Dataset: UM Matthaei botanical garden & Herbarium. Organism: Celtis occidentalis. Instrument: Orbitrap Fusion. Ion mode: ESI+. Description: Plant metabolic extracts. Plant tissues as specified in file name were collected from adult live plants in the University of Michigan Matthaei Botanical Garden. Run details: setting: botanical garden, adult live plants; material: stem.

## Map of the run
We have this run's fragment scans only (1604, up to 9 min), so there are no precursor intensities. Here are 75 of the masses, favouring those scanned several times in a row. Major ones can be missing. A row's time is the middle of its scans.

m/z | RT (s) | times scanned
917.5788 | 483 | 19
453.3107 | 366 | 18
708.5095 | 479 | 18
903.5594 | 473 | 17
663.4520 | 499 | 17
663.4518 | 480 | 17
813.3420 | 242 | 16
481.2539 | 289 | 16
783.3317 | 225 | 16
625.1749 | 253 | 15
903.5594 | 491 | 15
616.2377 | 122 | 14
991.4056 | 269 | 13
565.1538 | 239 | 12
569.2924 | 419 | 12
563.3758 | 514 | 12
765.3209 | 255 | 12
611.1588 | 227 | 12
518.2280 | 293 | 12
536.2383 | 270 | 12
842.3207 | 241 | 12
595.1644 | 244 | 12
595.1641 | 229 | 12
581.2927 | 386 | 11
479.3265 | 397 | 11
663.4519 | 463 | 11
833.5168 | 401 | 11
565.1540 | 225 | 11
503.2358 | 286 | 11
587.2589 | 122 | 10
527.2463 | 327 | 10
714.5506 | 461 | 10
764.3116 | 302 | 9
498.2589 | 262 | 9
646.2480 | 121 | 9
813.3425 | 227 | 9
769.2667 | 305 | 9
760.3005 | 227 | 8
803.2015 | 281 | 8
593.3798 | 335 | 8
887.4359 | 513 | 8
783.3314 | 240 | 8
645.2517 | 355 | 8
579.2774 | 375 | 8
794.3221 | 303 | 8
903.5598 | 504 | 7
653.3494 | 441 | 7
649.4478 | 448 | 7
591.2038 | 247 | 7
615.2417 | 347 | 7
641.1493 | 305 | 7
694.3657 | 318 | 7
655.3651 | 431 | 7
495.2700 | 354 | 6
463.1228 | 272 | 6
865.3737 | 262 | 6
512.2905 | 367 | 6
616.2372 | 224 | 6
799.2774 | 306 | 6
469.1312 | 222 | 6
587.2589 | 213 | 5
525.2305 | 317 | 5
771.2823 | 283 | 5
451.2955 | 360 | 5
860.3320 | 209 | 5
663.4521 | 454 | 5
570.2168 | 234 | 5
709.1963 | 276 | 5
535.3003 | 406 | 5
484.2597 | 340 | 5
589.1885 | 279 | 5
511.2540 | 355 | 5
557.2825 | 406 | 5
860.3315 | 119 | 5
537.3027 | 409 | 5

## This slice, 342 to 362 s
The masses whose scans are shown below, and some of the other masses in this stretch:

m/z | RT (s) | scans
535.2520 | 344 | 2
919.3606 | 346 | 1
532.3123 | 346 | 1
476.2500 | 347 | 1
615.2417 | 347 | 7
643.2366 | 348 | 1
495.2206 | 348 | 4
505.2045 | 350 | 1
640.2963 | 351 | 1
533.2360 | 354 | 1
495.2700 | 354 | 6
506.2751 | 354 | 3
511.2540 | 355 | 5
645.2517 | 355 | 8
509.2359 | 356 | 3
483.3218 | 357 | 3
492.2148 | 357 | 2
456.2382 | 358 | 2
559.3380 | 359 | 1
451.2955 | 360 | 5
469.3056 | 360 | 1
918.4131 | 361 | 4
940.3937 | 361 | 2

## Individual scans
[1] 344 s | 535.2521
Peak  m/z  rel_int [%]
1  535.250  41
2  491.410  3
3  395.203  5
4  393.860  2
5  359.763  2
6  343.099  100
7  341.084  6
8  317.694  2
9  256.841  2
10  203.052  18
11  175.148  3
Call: Ion formula probably C26H40NaO10+. A better scan would help confirm this.
Assigned peaks:
m/z 203.052 C6H12NaO6+
m/z 341.084 C13H18NaO9+
m/z 343.099 C13H20NaO9+
m/z 395.203 C19H32NaO7+
m/z 535.250 C26H40NaO10+ (precursor)

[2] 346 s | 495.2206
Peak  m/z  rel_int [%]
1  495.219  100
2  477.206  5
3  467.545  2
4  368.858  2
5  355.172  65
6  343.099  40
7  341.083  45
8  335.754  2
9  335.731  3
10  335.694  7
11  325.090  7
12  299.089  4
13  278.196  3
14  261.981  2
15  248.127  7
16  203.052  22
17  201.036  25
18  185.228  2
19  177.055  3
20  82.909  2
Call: Ion C23H36NaO10+, likely [M+Na]+ of C23H36O10; structure open.
Assigned peaks:
m/z 177.055 C10H9O3+
m/z 201.036 C6H10NaO6+
m/z 203.052 C6H12NaO6+
m/z 325.090 C13H18NaO8+
m/z 341.083 C13H18NaO9+
m/z 343.099 C13H20NaO9+
m/z 355.172 C16H28NaO7+
m/z 495.219 C23H36NaO10+ (precursor)

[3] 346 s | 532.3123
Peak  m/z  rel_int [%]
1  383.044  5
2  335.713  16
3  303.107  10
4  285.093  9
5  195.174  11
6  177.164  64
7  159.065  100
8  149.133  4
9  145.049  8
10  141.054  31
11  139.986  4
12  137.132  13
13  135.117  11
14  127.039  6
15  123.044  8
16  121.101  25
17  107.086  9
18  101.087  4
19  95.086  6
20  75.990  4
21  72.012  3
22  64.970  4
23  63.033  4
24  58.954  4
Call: Ion C26H46NO10+, likely [M+NH4]+ of C26H42O10; structure open. A better scan would help confirm this.
Assigned peaks:
m/z 95.086 C7H11+
m/z 107.086 C8H11+
m/z 121.101 C9H13+
m/z 123.044 C7H7O2+
m/z 127.039 C6H7O3+
m/z 135.117 C10H15+
m/z 137.132 C10H17+
m/z 141.054 C7H9O3+
m/z 145.049 C6H9O4+
m/z 149.133 C11H17+
m/z 159.065 C7H11O4+
m/z 177.164 C13H21+
m/z 195.174 C13H23O+
m/z 303.107 C13H19O8+

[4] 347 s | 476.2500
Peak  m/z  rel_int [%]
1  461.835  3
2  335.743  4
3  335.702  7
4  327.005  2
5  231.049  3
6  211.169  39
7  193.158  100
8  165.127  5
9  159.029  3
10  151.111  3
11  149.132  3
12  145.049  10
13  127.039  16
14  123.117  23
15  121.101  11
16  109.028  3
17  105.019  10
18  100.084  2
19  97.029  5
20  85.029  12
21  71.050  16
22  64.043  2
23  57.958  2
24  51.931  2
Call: Ion C22H38NO10+, likely [M+NH4]+ of C22H34O10; structure open. Class: Prenol lipids.
Assigned peaks:
m/z 71.050 C4H7O+
m/z 85.029 C4H5O2+
m/z 97.029 C5H5O2+
m/z 105.019 C3H5O4+
m/z 121.101 C9H13+
m/z 123.117 C9H15+
m/z 127.039 C6H7O3+
m/z 145.049 C6H9O4+
m/z 165.127 C11H17O+
m/z 193.158 C13H21O+
m/z 211.169 C13H23O2+
Ranked candidates for C22H34O10 [M+NH4]+:
CC1=CC(=O)CC(C)(C)C1CCC(C)OC1OC(COC(=O)CC(=O)O)C(O)C(O)C1O 0.30
other 0.70

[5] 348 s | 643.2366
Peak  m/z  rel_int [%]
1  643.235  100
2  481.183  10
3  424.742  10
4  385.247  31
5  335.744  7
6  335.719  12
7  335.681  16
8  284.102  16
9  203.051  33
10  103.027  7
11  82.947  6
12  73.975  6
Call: Ion formula probably C31H40NaO13+. This ion alone may not settle the call.

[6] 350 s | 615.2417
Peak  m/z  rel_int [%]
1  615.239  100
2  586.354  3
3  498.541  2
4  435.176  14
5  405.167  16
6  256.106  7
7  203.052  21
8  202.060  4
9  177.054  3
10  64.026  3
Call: Ion C30H40NaO12+, likely [M+Na]+ of C30H40O12; structure open.
Assigned peaks:
m/z 177.054 C10H9O3+
m/z 202.060 C10H11NaO3+•
m/z 203.052 C6H12NaO6+
m/z 256.106 C14H17NaO3+•
m/z 405.167 C23H26NaO5+
m/z 615.239 C30H40NaO12+ (precursor)

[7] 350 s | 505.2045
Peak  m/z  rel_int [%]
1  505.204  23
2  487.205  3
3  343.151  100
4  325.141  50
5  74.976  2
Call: Composition C24H34NaO10+; not identified further.
Assigned peaks:
m/z 325.141 C18H22NaO4+
m/z 343.151 C18H24NaO5+
m/z 505.204 C24H34NaO10+ (precursor)

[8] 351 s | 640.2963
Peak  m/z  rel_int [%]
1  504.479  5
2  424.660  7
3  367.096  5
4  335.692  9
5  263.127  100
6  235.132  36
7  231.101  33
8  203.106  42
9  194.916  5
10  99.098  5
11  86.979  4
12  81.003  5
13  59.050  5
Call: Ion formula probably C31H46NO13+. This ion alone may not settle the call.
Assigned peaks:
m/z 59.050 C3H7O+
m/z 203.106 C13H15O2+
m/z 231.101 C14H15O3+
m/z 235.132 C14H19O3+
m/z 263.127 C15H19O4+

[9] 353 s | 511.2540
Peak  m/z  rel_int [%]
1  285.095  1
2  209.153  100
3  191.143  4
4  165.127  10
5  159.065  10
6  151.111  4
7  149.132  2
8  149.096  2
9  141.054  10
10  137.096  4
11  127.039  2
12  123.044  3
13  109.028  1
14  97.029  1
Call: Composition C26H39O10+; not identified further.
Assigned peaks:
m/z 141.054 C7H9O3+
m/z 151.111 C10H15O+
m/z 159.065 C7H11O4+
m/z 165.127 C11H17O+
m/z 209.153 C13H21O2+

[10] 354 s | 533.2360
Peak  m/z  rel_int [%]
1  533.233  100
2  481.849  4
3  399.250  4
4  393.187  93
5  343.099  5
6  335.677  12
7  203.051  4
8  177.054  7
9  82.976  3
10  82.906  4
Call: Ion formula probably C26H38NaO10+.
Assigned peaks:
m/z 177.054 C10H9O3+
m/z 343.099 C13H20NaO9+
m/z 393.187 C19H30NaO7+
m/z 399.250 C23H36NaO4+
m/z 533.233 C26H38NaO10+ (precursor)

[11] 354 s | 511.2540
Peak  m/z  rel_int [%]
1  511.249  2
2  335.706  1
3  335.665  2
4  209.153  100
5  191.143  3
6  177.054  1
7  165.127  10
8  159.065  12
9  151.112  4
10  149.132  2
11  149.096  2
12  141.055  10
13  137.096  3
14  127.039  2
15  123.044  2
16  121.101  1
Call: Composition C26H39O10+; not identified further. Class: Fatty Acyls.
Assigned peaks:
m/z 141.055 C7H9O3+
m/z 159.065 C7H11O4+
m/z 165.127 C11H17O+
m/z 209.153 C13H21O2+
m/z 511.249 C26H39O10+ (precursor)

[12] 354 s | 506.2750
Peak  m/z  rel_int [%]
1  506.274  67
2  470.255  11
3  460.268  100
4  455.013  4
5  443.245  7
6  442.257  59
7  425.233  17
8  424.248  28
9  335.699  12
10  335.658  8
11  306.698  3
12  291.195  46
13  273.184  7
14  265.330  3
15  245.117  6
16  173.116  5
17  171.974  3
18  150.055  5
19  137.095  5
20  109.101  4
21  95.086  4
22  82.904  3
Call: Ion formula probably C27H40NO8+.
Assigned peaks:
m/z 95.086 C7H11+
m/z 137.095 C9H13O+
m/z 150.055 C8H8NO2+
m/z 245.117 C15H17O3+
m/z 291.195 C18H27O3+
m/z 424.248 C26H34NO4+
m/z 425.233 C26H33O5+
m/z 442.257 C26H36NO5+ (CH2O2 + H2O lost)
m/z 443.245 C26H35O6+ (CH5NO2 lost)
m/z 460.268 C26H38NO6+ (CH2O2 lost)
m/z 470.255 C27H36NO6+ (2 H2O lost)
m/z 506.274 C27H40NO8+ (precursor)

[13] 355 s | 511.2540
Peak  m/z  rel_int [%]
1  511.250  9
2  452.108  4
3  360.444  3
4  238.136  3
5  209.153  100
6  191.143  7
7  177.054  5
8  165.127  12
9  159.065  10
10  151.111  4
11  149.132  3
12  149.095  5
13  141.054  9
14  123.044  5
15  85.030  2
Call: Composition C26H39O10+; not identified further.
Assigned peaks:
m/z 123.044 C7H7O2+
m/z 141.054 C7H9O3+
m/z 159.065 C7H11O4+
m/z 165.127 C11H17O+
m/z 177.054 C10H9O3+
m/z 191.143 C13H19O+
m/z 209.153 C13H21O2+
m/z 511.250 C26H39O10+ (precursor)

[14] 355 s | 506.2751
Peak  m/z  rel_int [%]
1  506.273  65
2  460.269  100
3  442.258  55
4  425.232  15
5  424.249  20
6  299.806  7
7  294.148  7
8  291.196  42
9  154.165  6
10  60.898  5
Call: Ion formula probably C27H40NO8+.
Assigned peaks:
m/z 291.196 C18H27O3+
m/z 424.249 C26H34NO4+
m/z 425.232 C26H33O5+
m/z 442.258 C26H36NO5+ (CH2O2 + H2O lost)
m/z 460.269 C26H38NO6+ (CH2O2 lost)
m/z 506.273 C27H40NO8+ (precursor)

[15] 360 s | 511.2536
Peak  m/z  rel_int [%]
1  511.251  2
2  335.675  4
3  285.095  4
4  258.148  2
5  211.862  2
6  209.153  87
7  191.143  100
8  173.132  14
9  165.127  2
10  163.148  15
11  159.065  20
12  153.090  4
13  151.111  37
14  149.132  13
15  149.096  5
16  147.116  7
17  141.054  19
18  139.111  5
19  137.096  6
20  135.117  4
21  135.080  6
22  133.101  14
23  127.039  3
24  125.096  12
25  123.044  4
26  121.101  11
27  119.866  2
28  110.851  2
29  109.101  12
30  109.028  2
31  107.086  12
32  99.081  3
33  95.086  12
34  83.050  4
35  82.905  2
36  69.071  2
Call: Ion C26H39O10+, likely [M+H]+ of C26H38O10; structure open. A better scan would help confirm this.
Assigned peaks:
m/z 83.050 C5H7O+
m/z 95.086 C7H11+
m/z 107.086 C8H11+
m/z 109.101 C8H13+
m/z 121.101 C9H13+
m/z 123.044 C7H7O2+
m/z 125.096 C8H13O+
m/z 133.101 C10H13+
m/z 135.080 C9H11O+
m/z 137.096 C9H13O+
m/z 139.111 C9H15O+
m/z 141.054 C7H9O3+
m/z 147.116 C11H15+
m/z 149.096 C10H13O+
m/z 149.132 C11H17+
m/z 151.111 C10H15O+
m/z 159.065 C7H11O4+
m/z 163.148 C12H19+
m/z 173.132 C13H17+
m/z 191.143 C13H19O+
m/z 209.153 C13H21O2+
m/z 511.251 C26H39O10+ (precursor)
Ranked candidates for C26H38O10 [M+H]+:
CC1(COC2OC(COC(=O)CC(=O)O)C(O)C(O)C2O)CCCC2(C)C3CCC(=O)C=C3CCC12 (in silico) 0.12
other 0.88

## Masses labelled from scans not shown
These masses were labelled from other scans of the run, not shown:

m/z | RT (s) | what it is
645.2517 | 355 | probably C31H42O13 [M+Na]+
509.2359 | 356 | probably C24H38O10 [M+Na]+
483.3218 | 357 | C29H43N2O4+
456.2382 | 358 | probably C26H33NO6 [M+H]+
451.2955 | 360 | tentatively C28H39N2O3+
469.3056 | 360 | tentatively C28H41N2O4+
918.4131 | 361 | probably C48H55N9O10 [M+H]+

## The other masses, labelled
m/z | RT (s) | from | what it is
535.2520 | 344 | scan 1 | tentatively C26H40NaO10+
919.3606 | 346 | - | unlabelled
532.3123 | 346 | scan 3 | probably C26H42O10 [M+NH4]+
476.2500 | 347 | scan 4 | probably C22H34O10 [M+NH4]+
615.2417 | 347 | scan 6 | probably C30H40O12 [M+Na]+
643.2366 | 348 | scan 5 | tentatively C31H40NaO13+
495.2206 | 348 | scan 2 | probably C23H36O10 [M+Na]+
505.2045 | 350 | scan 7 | C24H34NaO10+
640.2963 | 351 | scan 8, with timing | probably [M+NH4]+ of the molecule that gives 645.2517 (C31H42O13)
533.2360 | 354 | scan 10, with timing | probably [M+Na]+ of the molecule that gives 511.2540 (C26H38O10)
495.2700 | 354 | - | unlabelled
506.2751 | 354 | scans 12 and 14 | tentatively C27H40NO8+
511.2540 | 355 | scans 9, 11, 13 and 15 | probably C26H38O10 [M+H]+
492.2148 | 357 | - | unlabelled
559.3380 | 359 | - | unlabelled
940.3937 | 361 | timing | probably [M+Na]+ of the molecule that gives 918.4131 (C48H55N9O10)

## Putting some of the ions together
- At 355 s, 2 masses probably come from one molecule, C26H38O10: 511.2540 [M+H]+ and 533.2360 [M+Na]+.
- At 355 s, 2 masses probably come from one molecule, C31H42O13: 645.2517 [M+Na]+ and 640.2963 [M+NH4]+.
- At 361 s, 2 masses probably come from one molecule, C48H55N9O10: 918.4131 [M+H]+ and 940.3937 [M+Na]+.